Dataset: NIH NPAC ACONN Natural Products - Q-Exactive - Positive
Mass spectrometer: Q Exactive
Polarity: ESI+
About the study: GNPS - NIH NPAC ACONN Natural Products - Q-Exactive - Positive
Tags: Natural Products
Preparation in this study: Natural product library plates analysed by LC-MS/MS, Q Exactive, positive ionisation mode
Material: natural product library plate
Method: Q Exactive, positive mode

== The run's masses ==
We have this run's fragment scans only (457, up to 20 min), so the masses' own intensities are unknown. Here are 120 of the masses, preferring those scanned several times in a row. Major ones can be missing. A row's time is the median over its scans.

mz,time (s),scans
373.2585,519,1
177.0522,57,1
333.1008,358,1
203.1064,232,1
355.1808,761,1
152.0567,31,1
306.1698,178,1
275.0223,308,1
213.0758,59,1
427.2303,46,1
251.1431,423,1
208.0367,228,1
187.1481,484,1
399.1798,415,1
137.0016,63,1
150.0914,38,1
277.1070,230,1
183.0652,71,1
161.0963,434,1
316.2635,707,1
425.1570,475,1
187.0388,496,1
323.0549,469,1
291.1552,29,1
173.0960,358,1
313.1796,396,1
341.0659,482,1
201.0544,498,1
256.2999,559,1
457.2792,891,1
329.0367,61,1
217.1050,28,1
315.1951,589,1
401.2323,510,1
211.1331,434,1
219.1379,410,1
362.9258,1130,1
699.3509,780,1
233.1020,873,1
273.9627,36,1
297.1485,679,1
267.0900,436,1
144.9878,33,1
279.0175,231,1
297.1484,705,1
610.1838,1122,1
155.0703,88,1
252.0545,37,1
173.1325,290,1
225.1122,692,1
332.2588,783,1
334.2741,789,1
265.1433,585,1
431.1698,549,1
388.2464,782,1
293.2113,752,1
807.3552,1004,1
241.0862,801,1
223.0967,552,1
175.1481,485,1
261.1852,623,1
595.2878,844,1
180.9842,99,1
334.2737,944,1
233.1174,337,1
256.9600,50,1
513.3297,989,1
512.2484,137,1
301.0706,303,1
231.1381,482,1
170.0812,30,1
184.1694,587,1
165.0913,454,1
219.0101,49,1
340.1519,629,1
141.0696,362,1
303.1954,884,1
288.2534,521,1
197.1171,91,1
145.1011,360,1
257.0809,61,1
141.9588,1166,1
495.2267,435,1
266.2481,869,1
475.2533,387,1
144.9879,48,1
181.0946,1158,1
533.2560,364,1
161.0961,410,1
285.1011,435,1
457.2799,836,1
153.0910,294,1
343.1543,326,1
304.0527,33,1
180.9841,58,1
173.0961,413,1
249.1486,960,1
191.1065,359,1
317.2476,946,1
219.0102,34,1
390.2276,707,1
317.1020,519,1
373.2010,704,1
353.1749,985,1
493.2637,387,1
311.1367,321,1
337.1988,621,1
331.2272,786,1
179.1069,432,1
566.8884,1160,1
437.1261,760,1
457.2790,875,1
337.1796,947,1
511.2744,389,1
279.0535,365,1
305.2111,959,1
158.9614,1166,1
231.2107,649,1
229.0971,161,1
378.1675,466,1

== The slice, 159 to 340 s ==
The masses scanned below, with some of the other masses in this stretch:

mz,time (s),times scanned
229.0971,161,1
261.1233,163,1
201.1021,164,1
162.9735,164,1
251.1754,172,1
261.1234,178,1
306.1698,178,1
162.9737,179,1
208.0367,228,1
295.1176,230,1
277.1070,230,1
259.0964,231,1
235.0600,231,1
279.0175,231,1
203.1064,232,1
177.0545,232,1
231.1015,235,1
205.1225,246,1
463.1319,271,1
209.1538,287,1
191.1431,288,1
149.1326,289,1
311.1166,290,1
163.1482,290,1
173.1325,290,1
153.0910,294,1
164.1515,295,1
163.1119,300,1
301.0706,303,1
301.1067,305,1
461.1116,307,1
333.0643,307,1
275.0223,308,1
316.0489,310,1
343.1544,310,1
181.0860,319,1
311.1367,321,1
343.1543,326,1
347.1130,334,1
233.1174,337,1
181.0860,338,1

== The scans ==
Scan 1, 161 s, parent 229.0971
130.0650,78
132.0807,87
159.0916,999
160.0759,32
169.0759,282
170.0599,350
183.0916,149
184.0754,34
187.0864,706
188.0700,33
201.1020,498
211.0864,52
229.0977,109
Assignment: [M+H-H2O]+, C13H14N2O3, CC(=O)NC(Cc1c[nH]c2ccccc12)C(=O)O, N-Acetyltryptophan [level 2]. Belongs to Organic acids and derivatives / Carboxylic acids and derivatives.
Peak formulas, by exact mass:
  229.0977 C13H13N2O2+ (precursor)
  211.0864 C13H11N2O+ (H2O lost)
  201.1020 C12H13N2O+ (CO lost)
  188.0700 C11H10NO2+ (C2H3N lost)
  187.0864 C11H11N2O+ (C2H2O lost)
  184.0754 C12H10NO+ (CH3NO lost)
  183.0916 C12H11N2+ (CH2O2 lost)
  170.0599 C11H8NO+ (C2H5NO lost)
  169.0759 C11H9N2+ (C2H4O2 lost)
  160.0759 C10H10NO+ (C3H3NO lost)
  159.0916 C10H11N2+ tryptophan immonium
  132.0807 C9H10N+ from *Cc1c[nH]c2ccccc12
  130.0650 C9H8N+ indolylmethyl (quinolinium)

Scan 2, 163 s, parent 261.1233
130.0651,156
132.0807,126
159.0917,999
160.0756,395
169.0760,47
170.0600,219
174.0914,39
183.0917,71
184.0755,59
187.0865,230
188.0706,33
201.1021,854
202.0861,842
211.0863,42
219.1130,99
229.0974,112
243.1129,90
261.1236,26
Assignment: Tentatively methyl (2S)-2-acetamido-3-(1H-indol-3-yl)propanoate, COC(=O)C(Cc1c[nH]c2ccccc12)NC(C)=O (C14H16N2O3, [M+H]+). Class: Carboxylic acids and derivatives.
Peak formulas, by exact mass:
  261.1236 C14H17N2O3+ (precursor)
  243.1129 C14H15N2O2+ (H2O lost)
  229.0974 C13H13N2O2+ (CH4O lost)
  219.1130 C12H15N2O2+ (C2H2O lost)
  211.0863 C13H11N2O+
  202.0861 C12H12NO2+ (C2H5NO lost)
  201.1021 C12H13N2O+ (C2H4O2 lost)
  187.0865 C11H11N2O+ (C3H6O2 lost)
  184.0755 C12H10NO+ (C2H7NO2 lost)
  183.0917 C12H11N2+ (C2H6O3 lost)
  170.0600 C11H8NO+ (C3H9NO2 lost)
  169.0760 C11H9N2+ (C3H8O3 lost)
  160.0756 C10H10NO+ (C4H7NO2 lost)
  159.0917 C10H11N2+ (C4H6O3 lost)
  132.0807 C9H10N+ (C5H7NO3 lost)
  130.0651 C9H8N+ (C5H9NO3 lost)
Possible structures for C14H16N2O3 [M+H]+ (probability):
  methyl (2S)-2-acetamido-3-(1H-indol-3-yl)propanoate, COC(=O)C(Cc1c[nH]c2ccccc12)NC(C)=O: 0.66
  N-acetyl-N-[2-(5-hydroxy-1H-indol-3-yl)ethyl]acetamide, CC(=O)N(CCc1c[nH]c2ccc(O)cc12)C(C)=O: 0.06
  something else: 0.28

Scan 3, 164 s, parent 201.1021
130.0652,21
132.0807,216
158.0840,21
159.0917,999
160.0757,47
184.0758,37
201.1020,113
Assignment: Ion formula C12H13N2O+; adduct and structure open. May be an in-source fragment.
Peak formulas, by exact mass:
  201.1020 C12H13N2O+ (precursor)
  160.0757 C10H10NO+ (C2H3N lost)
  159.0917 C10H11N2+ (C2H2O lost)
  132.0807 C9H10N+ (C3H3NO lost)

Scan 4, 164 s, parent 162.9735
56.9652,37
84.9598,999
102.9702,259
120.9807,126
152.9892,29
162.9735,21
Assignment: Reads as inorganic or metal-containing ion.

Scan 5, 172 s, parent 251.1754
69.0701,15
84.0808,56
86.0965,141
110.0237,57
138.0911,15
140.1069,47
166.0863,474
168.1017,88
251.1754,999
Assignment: Ion C14H23N2O2+, likely [M+H]+ of C14H22N2O2; structure open.
Peak formulas, by exact mass:
  251.1754 C14H23N2O2+ (precursor)
  168.1017 C9H14NO2+ (C5H9N lost)
  166.0863 C9H12NO2+ (C5H11N lost)
  140.1069 C8H14NO+ (C6H9NO lost)
  110.0237 C5H4NO2+ (C9H19N lost)
  86.0965 C5H12N+ (C9H11NO2 lost)
  84.0808 C5H10N+ (C9H13NO2 lost)
Possible structures for C14H22N2O2 [M+H]+ (probability):
  1,4-di(piperidin-1-yl)but-2-ene-1,4-dione, O=C(C=CC(=O)N1CCCCC1)N1CCCCC1: 0.44
  1,4-bis(2-methylpyrrolidin-1-yl)but-2-ene-1,4-dione, CC1CCCN1C(=O)C=CC(=O)N1CCCC1C: 0.05
  something else: 0.51

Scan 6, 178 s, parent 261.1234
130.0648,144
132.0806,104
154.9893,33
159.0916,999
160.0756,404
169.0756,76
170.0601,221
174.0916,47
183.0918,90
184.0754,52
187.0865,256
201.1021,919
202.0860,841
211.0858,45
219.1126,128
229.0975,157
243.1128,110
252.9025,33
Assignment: Tentatively methyl (2S)-2-acetamido-3-(1H-indol-3-yl)propanoate, COC(=O)C(Cc1c[nH]c2ccccc12)NC(C)=O (C14H16N2O3, [M+H]+). Class: Carboxylic acids and derivatives.
Peak formulas, by exact mass:
  243.1128 C14H15N2O2+ (H2O lost)
  229.0975 C13H13N2O2+ (CH4O lost)
  219.1126 C12H15N2O2+ (C2H2O lost)
  211.0858 C13H11N2O+
  202.0860 C12H12NO2+ (C2H5NO lost)
  201.1021 C12H13N2O+ (C2H4O2 lost)
  187.0865 C11H11N2O+ (C3H6O2 lost)
  184.0754 C12H10NO+ (C2H7NO2 lost)
  183.0918 C12H11N2+ (C2H6O3 lost)
  174.0916 C11H12NO+ (C3H5NO2 lost)
  170.0601 C11H8NO+ (C3H9NO2 lost)
  169.0756 C11H9N2+ (C3H8O3 lost)
  160.0756 C10H10NO+ (C4H7NO2 lost)
  159.0916 C10H11N2+ (C4H6O3 lost)
  132.0806 C9H10N+ (C5H7NO3 lost)
  130.0648 C9H8N+ (C5H9NO3 lost)
Possible structures for C14H16N2O3 [M+H]+ (probability):
  methyl (2S)-2-acetamido-3-(1H-indol-3-yl)propanoate, COC(=O)C(Cc1c[nH]c2ccccc12)NC(C)=O: 0.66
  N-acetyl-N-[2-(5-hydroxy-1H-indol-3-yl)ethyl]acetamide, CC(=O)N(CCc1c[nH]c2ccc(O)cc12)C(C)=O: 0.06
  something else: 0.28

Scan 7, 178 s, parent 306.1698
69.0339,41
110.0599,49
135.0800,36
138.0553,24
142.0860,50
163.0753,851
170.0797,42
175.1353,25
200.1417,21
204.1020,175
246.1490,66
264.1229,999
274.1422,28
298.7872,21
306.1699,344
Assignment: Ion formula C17H24NO4+; adduct and structure open.
Peak formulas, by exact mass:
  306.1699 C17H24NO4+ (precursor)
  264.1229 C14H18NO4+ (C3H6 lost)
  246.1490 C15H20NO2+ (C2H4O2 lost)
  204.1020 C12H14NO2+ (C5H10O2 lost)
  163.0753 C10H11O2+ (C7H13NO2 lost)
  142.0860 C7H12NO2+ (C10H12O2 lost)
  110.0599 C6H8NO+ (C11H16O3 lost)
  69.0339 C4H5O+

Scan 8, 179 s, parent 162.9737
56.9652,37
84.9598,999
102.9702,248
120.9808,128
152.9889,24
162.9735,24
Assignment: Reads as inorganic or metal-containing ion.

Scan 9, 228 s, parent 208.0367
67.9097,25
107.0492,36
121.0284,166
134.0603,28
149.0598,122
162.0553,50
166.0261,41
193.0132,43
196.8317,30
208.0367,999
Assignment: Losses from the precursor: C2H2O to 166.0261. No confident formula. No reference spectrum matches.

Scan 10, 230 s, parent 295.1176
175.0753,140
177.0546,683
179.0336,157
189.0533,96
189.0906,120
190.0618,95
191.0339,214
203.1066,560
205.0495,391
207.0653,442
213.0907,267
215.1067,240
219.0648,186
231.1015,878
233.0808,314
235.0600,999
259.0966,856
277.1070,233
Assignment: Putatively 3-(2,4-dihydroxypentyl)-8-hydroxy-6-methoxyisochromen-1-one (C15H18O6, [M+H]+): COc1cc(O)c2c(=O)oc(CC(O)CC(C)O)cc2c1. Class: Isocoumarins and derivatives.
Peak formulas, by exact mass:
  277.1070 C15H17O5+ (H2O lost)
  259.0966 C15H15O4+ (2 H2O lost)
  235.0600 C12H11O5+ from *C(O)Cc1cc2cc(OC)cc(O)c2c(=O)o1
  233.0808 C13H13O4+ (C2H6O2 lost)
  231.1015 C14H15O3+ (CH2O2 + H2O lost)
  219.0648 C12H11O4+ (C3H8O2 lost)
  215.1067 C14H15O2+ (CH4O4 lost)
  213.0907 C14H13O2+
  207.0653 C11H11O4+ from *Cc1cc2cc(OC)cc(O)c2c(=O)o1
  205.0495 C11H9O4+ from *Cc1cc2cc(OC)cc(O)c2c(=O)o1
  203.1066 C13H15O2+ (C2H4O4 lost)
  191.0339 C10H7O4+ from *c1cc2cc(OC)cc(O)c2c(=O)o1
  189.0906 C12H13O2+ (C3H6O4 lost)
  179.0336 C9H7O4+ (C6H12O2 lost)
  177.0546 C10H9O3+ (C5H10O3 lost)
  175.0753 C11H11O2+ (C4H8O4 lost)

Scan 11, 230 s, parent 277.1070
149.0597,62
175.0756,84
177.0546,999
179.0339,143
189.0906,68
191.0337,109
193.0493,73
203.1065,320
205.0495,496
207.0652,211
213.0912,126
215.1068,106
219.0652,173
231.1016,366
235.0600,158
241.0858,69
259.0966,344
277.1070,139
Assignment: Elutes with scan 10, and together they fit one molecule, C15H18O6, as [M+H]+ there and [M+H-H2O]+ here. The ion is then C15H17O5+.
Peak formulas, by exact mass:
  277.1070 C15H17O5+ (precursor)
  259.0966 C15H15O4+ (H2O lost)
  241.0858 C15H13O3+ (2 H2O lost)
  235.0600 C12H11O5+ (C3H6 lost)
  231.1016 C14H15O3+ (CH2O2 lost)
  219.0652 C12H11O4+ (C3H6O lost)
  215.1068 C14H15O2+ (CH2O3 lost)
  213.0912 C14H13O2+ (CH2O2 + H2O lost)
  207.0652 C11H11O4+ (C4H6O lost)
  205.0495 C11H9O4+ (C4H8O lost)
  203.1065 C13H15O2+ (C2H2O3 lost)
  193.0493 C10H9O4+ (C5H8O lost)
  191.0337 C10H7O4+ (C5H10O lost)
  189.0906 C12H13O2+ (C3H4O3 lost)
  179.0339 C9H7O4+ (C6H10O lost)
  177.0546 C10H9O3+ (C5H8O2 lost)
  175.0756 C11H11O2+ (C4H6O3 lost)
  149.0597 C9H9O2+ (C6H8O3 lost)

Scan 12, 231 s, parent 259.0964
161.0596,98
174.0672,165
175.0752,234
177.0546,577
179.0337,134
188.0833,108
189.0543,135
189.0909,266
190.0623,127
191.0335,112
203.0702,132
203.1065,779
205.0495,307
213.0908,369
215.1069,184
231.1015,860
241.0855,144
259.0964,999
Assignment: Comes out with scan 10, and the two masses fit one molecule, C15H18O6, as [M+H]+ there and [M+H-2H2O]+ here. The ion is then C15H15O4+.
Peak formulas, by exact mass:
  259.0964 C15H15O4+ (precursor)
  241.0855 C15H13O3+ (H2O lost)
  231.1015 C14H15O3+ (CO lost)
  215.1069 C14H15O2+ (CO2 lost)
  213.0908 C14H13O2+ (CH2O2 lost)
  205.0495 C11H9O4+ (C4H6 lost)
  203.1065 C13H15O2+ (C2O2 lost)
  203.0702 C12H11O3+ (C3H4O lost)
  191.0335 C10H7O4+ (C5H8 lost)
  190.0623 C11H10O3+•
  189.0909 C12H13O2+ (C3H2O2 lost)
  189.0543 C11H9O3+ (C4H6O lost)
  188.0833 C12H12O2+•
  179.0337 C9H7O4+ (C6H8 lost)
  177.0546 C10H9O3+ (C5H6O lost)
  175.0752 C11H11O2+ (C4H4O2 lost)
  174.0672 C11H10O2+•
  161.0596 C10H9O2+ (C5H6O2 lost)

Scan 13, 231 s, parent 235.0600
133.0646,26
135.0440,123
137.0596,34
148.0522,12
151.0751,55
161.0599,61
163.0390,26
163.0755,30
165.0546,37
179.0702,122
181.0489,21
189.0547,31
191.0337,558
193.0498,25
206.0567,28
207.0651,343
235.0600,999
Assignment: Ion formula C12H11O5+; adduct and structure open. Class: Isocoumarins and derivatives.
Peak formulas, by exact mass:
  235.0600 C12H11O5+ (precursor)
  207.0651 C11H11O4+ (CO lost)
  193.0498 C10H9O4+ (C2H2O lost)
  191.0337 C10H7O4+ (C2H4O lost)
  189.0547 C11H9O3+ (CH2O2 lost)
  179.0702 C10H11O3+ (C2O2 lost)
  165.0546 C9H9O3+ (C3H2O2 lost)
  163.0755 C10H11O2+ (C2O3 lost)
  163.0390 C9H7O3+ (C3H4O2 lost)
  161.0599 C10H9O2+ (C2H2O3 lost)
  151.0751 C9H11O2+ (C3O3 lost)
  137.0596 C8H9O2+ (C4H2O3 lost)
  135.0440 C8H7O2+ (C4H4O3 lost)
  133.0646 C9H9O+ (C3H2O4 lost)

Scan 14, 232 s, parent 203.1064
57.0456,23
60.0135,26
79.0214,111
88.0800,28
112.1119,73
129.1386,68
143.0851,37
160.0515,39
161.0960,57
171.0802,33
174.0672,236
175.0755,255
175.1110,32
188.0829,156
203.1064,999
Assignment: Ion formula C13H15O2+; adduct and structure open.
Peak formulas, by exact mass:
  203.1064 C13H15O2+ (precursor)
  188.0829 C12H12O2+•
  175.1110 C12H15O+ (CO lost)
  175.0755 C11H11O2+ (C2H4 lost)
  174.0672 C11H10O2+•
  171.0802 C12H11O+ (CH4O lost)
  161.0960 C11H13O+ (C2H2O lost)
  160.0515 C10H8O2+•
  143.0851 C11H11+ (C2H4O2 lost)

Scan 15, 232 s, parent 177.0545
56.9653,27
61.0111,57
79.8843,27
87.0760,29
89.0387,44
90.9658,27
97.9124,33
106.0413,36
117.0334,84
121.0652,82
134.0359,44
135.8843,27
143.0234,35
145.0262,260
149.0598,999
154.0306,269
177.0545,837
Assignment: Ion C10H9O3+, likely [M+H]+ of C10H8O3; structure open.
Peak formulas, by exact mass:
  177.0545 C10H9O3+ (precursor)
  149.0598 C9H9O2+ (CO lost)
  121.0652 C8H9O+ (C2O2 lost)
  117.0334 C8H5O+ (C2H4O2 lost)
  89.0387 C7H5+ (C3H4O3 lost)

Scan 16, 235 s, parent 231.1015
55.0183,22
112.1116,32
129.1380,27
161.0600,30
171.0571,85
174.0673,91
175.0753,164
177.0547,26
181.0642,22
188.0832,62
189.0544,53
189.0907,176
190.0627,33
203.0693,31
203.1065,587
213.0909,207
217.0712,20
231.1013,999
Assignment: Ion formula C14H15O3+; adduct and structure open.
Peak formulas, by exact mass:
  231.1013 C14H15O3+ (precursor)
  213.0909 C14H13O2+ (H2O lost)
  203.1065 C13H15O2+ (CO lost)
  203.0693 C12H11O3+ (C2H4 lost)
  189.0907 C12H13O2+ (C2H2O lost)
  189.0544 C11H9O3+ (C3H6 lost)
  188.0832 C12H12O2+•
  177.0547 C10H9O3+ (C4H6 lost)
  175.0753 C11H11O2+ (C3H4O lost)
  174.0673 C11H10O2+•
  161.0600 C10H9O2+ (C4H6O lost)

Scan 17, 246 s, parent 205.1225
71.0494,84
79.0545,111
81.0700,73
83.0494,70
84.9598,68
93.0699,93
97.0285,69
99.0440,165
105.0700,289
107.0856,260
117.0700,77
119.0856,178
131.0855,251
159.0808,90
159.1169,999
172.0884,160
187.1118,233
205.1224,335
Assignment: Ion formula C13H17O2+; adduct and structure open.
Peak formulas, by exact mass:
  205.1224 C13H17O2+ (precursor)
  187.1118 C13H15O+ (H2O lost)
  172.0884 C12H12O+•
  159.1169 C12H15+ (CH2O2 lost)
  159.0808 C11H11O+ (C2H6O lost)
  131.0855 C10H11+ (C3H6O2 lost)
  119.0856 C9H11+ (C4H6O2 lost)
  117.0700 C9H9+ (C4H8O2 lost)
  107.0856 C8H11+ (C5H6O2 lost)
  105.0700 C8H9+ (C5H8O2 lost)
  99.0440 C5H7O2+ (C8H10 lost)
  97.0285 C5H5O2+ (C8H12 lost)
  93.0699 C7H9+ (C6H8O2 lost)
  83.0494 C5H7O+ (C8H10O lost)
  81.0700 C6H9+ (C7H8O2 lost)
  79.0545 C6H7+ (C7H10O2 lost)
  71.0494 C4H7O+ (C9H10O lost)
Possible structures for C13H18O3 [M+H-H2O]+ (probability):
  Harzianolide, CC=CC=CCC1=C(CC(C)O)C(=O)OC1: 0.09
  CC12C=CC3(OO1)C(C)(C)CC=CC3(C)O2: 0.04
  something else: 0.87

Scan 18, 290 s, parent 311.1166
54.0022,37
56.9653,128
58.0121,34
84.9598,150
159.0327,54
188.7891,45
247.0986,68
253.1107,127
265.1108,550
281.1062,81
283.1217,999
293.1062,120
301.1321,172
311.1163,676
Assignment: Losses from the precursor: H2O to 293.1062, CO to 283.1217, CH2O2 to 265.1108. No confident formula. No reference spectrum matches.

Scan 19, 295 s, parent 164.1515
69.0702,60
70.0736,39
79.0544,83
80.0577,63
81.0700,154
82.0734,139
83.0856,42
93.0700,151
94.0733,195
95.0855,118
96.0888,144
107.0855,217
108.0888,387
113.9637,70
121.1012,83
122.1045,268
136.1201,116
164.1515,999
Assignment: Ion formula C12H19+; adduct and structure open. The selected precursor is its M+1 isotope peak.

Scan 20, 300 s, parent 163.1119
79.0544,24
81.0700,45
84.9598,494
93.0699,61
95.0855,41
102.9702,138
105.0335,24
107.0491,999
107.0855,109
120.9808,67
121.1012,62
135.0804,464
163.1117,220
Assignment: Ion formula C11H15O+; adduct and structure open.
Peak formulas, by exact mass:
  163.1117 C11H15O+ (precursor)
  135.0804 C9H11O+ (C2H4 lost)
  121.1012 C9H13+ (C2H2O lost)
  107.0855 C8H11+ (C3H4O lost)
  107.0491 C7H7O+ (C4H8 lost)
  95.0855 C7H11+ (C4H4O lost)
  93.0699 C7H9+ (C4H6O lost)
  81.0700 C6H9+ (C5H6O lost)
Possible structures for C11H16O2 [M+H-H2O]+ (probability):
  1-(4-ethoxyphenyl)propan-1-ol, CCOc1ccc(C(O)CC)cc1: 0.17
  something else: 0.83

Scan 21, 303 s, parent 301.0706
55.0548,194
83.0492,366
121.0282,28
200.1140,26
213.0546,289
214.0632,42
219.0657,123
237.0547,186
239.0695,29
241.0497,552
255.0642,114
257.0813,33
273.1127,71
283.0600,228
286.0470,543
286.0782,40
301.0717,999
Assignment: Ion formula C16H13O6+; adduct and structure open.
Peak formulas, by exact mass:
  301.0717 C16H13O6+ (precursor)
  286.0470 C15H10O6+•
  283.0600 C16H11O5+ (H2O lost)
  257.0813 C15H13O4+ (CO2 lost)
  255.0642 C15H11O4+ (CH2O2 lost)
  241.0497 C14H9O4+ (C2H4O2 lost)
  239.0695 C15H11O3+ (CH2O3 lost)
  237.0547 C15H9O3+ (CH2O2 + H2O lost)
  219.0657 C12H11O4+ (C4H2O2 lost)
  213.0546 C13H9O3+ (C3H4O3 lost)
  121.0282 C7H5O2+ (C9H8O4 lost)
  83.0492 C5H7O+
  55.0548 C4H7+

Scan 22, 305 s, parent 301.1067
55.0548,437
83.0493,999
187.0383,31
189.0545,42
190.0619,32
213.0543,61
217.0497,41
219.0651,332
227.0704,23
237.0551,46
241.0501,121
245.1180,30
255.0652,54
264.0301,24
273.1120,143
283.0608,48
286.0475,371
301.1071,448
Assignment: Ion formula C17H17O5+; adduct and structure open.
Peak formulas, by exact mass:
  301.1071 C17H17O5+ (precursor)
  273.1120 C16H17O4+ (CO lost)
  255.0652 C15H11O4+ (C2H6O lost)
  241.0501 C14H9O4+ (C3H8O lost)
  237.0551 C15H9O3+
  219.0651 C12H11O4+ (C5H6O lost)
  217.0497 C12H9O4+ (C5H8O lost)
  213.0543 C13H9O3+ (C4H8O2 lost)
  189.0545 C11H9O3+ (C6H8O2 lost)
  83.0493 C5H7O+
  55.0548 C4H7+

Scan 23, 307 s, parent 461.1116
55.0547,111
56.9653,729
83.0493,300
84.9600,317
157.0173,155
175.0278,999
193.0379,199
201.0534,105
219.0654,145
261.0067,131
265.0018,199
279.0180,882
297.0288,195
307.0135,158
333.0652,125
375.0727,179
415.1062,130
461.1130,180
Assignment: Losses from the precursor: CH2O2 to 415.1062. Low-mass fragments fit 83.0493 C5H7O+, 55.0547 C4H7+. No confident formula. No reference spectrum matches.

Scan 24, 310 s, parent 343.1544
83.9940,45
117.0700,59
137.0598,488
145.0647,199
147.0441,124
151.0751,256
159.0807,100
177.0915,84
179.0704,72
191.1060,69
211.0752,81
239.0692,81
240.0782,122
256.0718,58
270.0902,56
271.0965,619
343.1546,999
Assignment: Ion formula C20H23O5+; adduct and structure open.
Peak formulas, by exact mass:
  343.1546 C20H23O5+ (precursor)
  271.0965 C16H15O4+ (C4H8O lost)
  240.0782 C15H12O3+•
  211.0752 C14H11O2+ (C6H12O3 lost)
  191.1060 C12H15O2+ (C8H8O3 lost)
  179.0704 C10H11O3+ (C10H12O2 lost)
  177.0915 C11H13O2+ (C9H10O3 lost)
  159.0807 C11H11O+ (C9H12O4 lost)
  151.0751 C9H11O2+ (C11H12O3 lost)
  147.0441 C9H7O2+ (C11H16O3 lost)
  145.0647 C10H9O+ (C10H14O4 lost)
  137.0598 C8H9O2+
  117.0700 C9H9+

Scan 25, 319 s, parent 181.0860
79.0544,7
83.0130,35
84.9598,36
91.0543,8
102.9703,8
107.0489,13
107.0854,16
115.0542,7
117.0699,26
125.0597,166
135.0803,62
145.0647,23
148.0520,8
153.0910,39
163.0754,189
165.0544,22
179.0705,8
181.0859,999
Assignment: Tentatively 6-ethyl-2,4-dihydroxy-3-methylbenzaldehyde, CCc1cc(O)c(C)c(O)c1C=O (C10H12O3, [M+H]+). Class: Organooxygen compounds.
Peak formulas, by exact mass:
  181.0859 C10H13O3+ (precursor)
  165.0544 C9H9O3+ (CH4 lost)
  163.0754 C10H11O2+ (H2O lost)
  153.0910 C9H13O2+ (CO lost)
  145.0647 C10H9O+ (2 H2O lost)
  135.0803 C9H11O+ (CH2O2 lost)
  125.0597 C7H9O2+ (C3H4O lost)
  117.0699 C9H9+ (CH2O2 + H2O lost)
  107.0854 C8H11+ (C2H2O3 lost)
  107.0489 C7H7O+ (C3H6O2 lost)
  91.0543 C7H7+ (C3H6O3 lost)
  83.0130 C4H3O2+ (C6H10O lost)
Possible structures for C10H12O3 [M+H]+ (probability):
  6-ethyl-2,4-dihydroxy-3-methylbenzaldehyde, CCc1cc(O)c(C)c(O)c1C=O: 0.62
  2-ethyl-4,6-dihydroxy-3-methylbenzaldehyde, CCc1c(C)c(O)cc(O)c1C=O: 0.06
  2,4-Dihydroxy-3,5,6-trimethylbenzaldehyde, Cc1c(C)c(C=O)c(O)c(C)c1O: 0.03
  something else: 0.29

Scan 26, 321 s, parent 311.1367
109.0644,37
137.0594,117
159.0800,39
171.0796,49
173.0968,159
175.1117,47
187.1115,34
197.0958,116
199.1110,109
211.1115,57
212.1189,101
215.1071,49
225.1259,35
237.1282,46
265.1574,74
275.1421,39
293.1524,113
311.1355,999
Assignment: Low-mass fragments fit 159.0800 C11H11O+, 109.0644 C7H9O+. No confident formula. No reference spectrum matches.

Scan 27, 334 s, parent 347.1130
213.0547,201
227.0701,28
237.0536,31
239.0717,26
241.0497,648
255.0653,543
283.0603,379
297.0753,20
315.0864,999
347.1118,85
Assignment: Ion C18H19O7+, likely [M+H]+ of C18H18O7; structure open.
Peak formulas, by exact mass:
  347.1118 C18H19O7+ (precursor)
  315.0864 C17H15O6+ (CH4O lost)
  283.0603 C16H11O5+
  255.0653 C15H11O4+ (C3H8O3 lost)
  241.0497 C14H9O4+ (C4H10O3 lost)
  213.0547 C13H9O3+ (C5H10O4 lost)
Possible structures for C18H18O7 [M+H]+ (probability):
  COC(=O)CC1OC(C)C2=C(C(=O)c3cccc(O)c3C2=O)C1OC (in silico): 0.14
  something else: 0.86

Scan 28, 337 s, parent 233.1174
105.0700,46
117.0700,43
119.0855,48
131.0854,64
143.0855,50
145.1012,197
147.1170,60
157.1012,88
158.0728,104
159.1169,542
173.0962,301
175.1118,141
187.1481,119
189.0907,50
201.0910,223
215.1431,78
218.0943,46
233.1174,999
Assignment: Ion formula C14H17O3+; adduct and structure open.
Peak formulas, by exact mass:
  233.1174 C14H17O3+ (precursor)
  201.0910 C13H13O2+ (CH4O lost)
  189.0907 C12H13O2+ (C2H4O lost)
  175.1118 C12H15O+ (C2H2O2 lost)
  173.0962 C12H13O+ (C2H4O2 lost)
  159.1169 C12H15+ (C2H2O3 lost)
  158.0728 C11H10O+•
  157.1012 C12H13+ (C2H4O3 lost)
  147.1170 C11H15+ (C3H2O3 lost)
  145.1012 C11H13+ (C3H4O3 lost)
  143.0855 C11H11+ (C3H6O3 lost)
  131.0854 C10H11+ (C4H6O3 lost)
  119.0855 C9H11+ (C5H6O3 lost)
  117.0700 C9H9+ (C5H8O3 lost)
  105.0700 C8H9+ (C6H8O3 lost)

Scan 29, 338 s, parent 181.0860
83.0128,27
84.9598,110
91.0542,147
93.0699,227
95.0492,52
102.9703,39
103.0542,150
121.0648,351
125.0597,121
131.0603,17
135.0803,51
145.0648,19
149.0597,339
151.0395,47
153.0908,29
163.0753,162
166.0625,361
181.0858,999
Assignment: Ion formula C10H13O3+; adduct and structure open.
Peak formulas, by exact mass:
  181.0858 C10H13O3+ (precursor)
  166.0625 C9H10O3+•
  163.0753 C10H11O2+ (H2O lost)
  153.0908 C9H13O2+ (CO lost)
  151.0395 C8H7O3+ (C2H6 lost)
  149.0597 C9H9O2+ (CH4O lost)
  145.0648 C10H9O+ (2 H2O lost)
  135.0803 C9H11O+ (CH2O2 lost)
  125.0597 C7H9O2+ (C3H4O lost)
  121.0648 C8H9O+ (C2H4O2 lost)
  103.0542 C8H7+ (C2H6O3 lost)
  95.0492 C6H7O+ (C4H6O2 lost)
  93.0699 C7H9+ (C3H4O3 lost)
  91.0542 C7H7+ (C3H6O3 lost)
  83.0128 C4H3O2+ (C6H10O lost)
Possible structures for C10H14O4 [M+H-H2O]+ (probability):
  1-(4-hydroxy-3,5-dimethoxyphenyl)ethanol, COc1cc(C(C)O)cc(OC)c1O: 0.18
  4-(2-hydroxyethyl)-2,6-dimethoxyphenol, COc1cc(CCO)cc(OC)c1O: 0.04
  something else: 0.78

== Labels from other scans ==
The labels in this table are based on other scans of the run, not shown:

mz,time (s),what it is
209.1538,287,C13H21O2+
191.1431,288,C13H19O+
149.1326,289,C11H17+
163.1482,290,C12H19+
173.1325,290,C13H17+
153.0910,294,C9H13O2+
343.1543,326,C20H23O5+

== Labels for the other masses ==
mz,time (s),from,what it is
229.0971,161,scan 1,"putatively N-Acetyltryptophan, C13H14N2O3 [M+H-H2O]+"
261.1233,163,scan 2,"tentatively methyl (2S)-2-acetamido-3-(1H-indol-3-yl)propanoate, C14H16N2O3 [M+H]+"
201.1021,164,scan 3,C12H13N2O+
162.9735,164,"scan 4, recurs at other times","probably an inorganic or metal-containing ion (perhaps background, or a peak's tail)"
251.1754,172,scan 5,probably C14H22N2O2 [M+H]+
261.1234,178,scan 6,"tentatively methyl (2S)-2-acetamido-3-(1H-indol-3-yl)propanoate, C14H16N2O3 [M+H]+"
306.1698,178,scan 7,C17H24NO4+
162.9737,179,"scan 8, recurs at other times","probably an inorganic or metal-containing ion (perhaps background, or a peak's tail)"
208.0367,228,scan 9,no label
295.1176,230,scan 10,"putatively 3-(2,4-dihydroxypentyl)-8-hydroxy-6-methoxyisochromen-1-one, C15H18O6 [M+H]+"
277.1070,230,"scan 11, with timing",probably [M+H-H2O]+ of the molecule that gives 295.1176 (C15H18O6)
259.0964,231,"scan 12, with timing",probably [M+H-2H2O]+ of the molecule that gives 295.1176 (C15H18O6)
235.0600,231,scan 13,C12H11O5+
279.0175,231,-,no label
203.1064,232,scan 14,C13H15O2+
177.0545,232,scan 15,probably C10H8O3 [M+H]+
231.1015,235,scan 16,C14H15O3+
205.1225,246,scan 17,C13H17O2+
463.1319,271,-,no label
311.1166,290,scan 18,no label
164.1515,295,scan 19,perhaps an isotope peak of C12H19+
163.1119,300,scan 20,C11H15O+
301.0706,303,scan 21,C16H13O6+
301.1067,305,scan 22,C17H17O5+
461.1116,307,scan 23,no label
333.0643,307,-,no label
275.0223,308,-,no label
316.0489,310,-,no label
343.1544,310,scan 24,C20H23O5+
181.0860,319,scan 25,"tentatively 6-ethyl-2,4-dihydroxy-3-methylbenzaldehyde, C10H12O3 [M+H]+"
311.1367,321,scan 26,no label
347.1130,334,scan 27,probably C18H18O7 [M+H]+
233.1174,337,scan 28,C14H17O3+
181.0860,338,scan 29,C10H13O3+

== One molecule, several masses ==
- At 230 s, 3 masses probably come from one molecule, putatively 3-(2,4-dihydroxypentyl)-8-hydroxy-6-methoxyisochromen-1-one (C15H18O6): 295.1176 [M+H]+, 277.1070 [M+H-H2O]+ and 259.0964 [M+H-2H2O]+.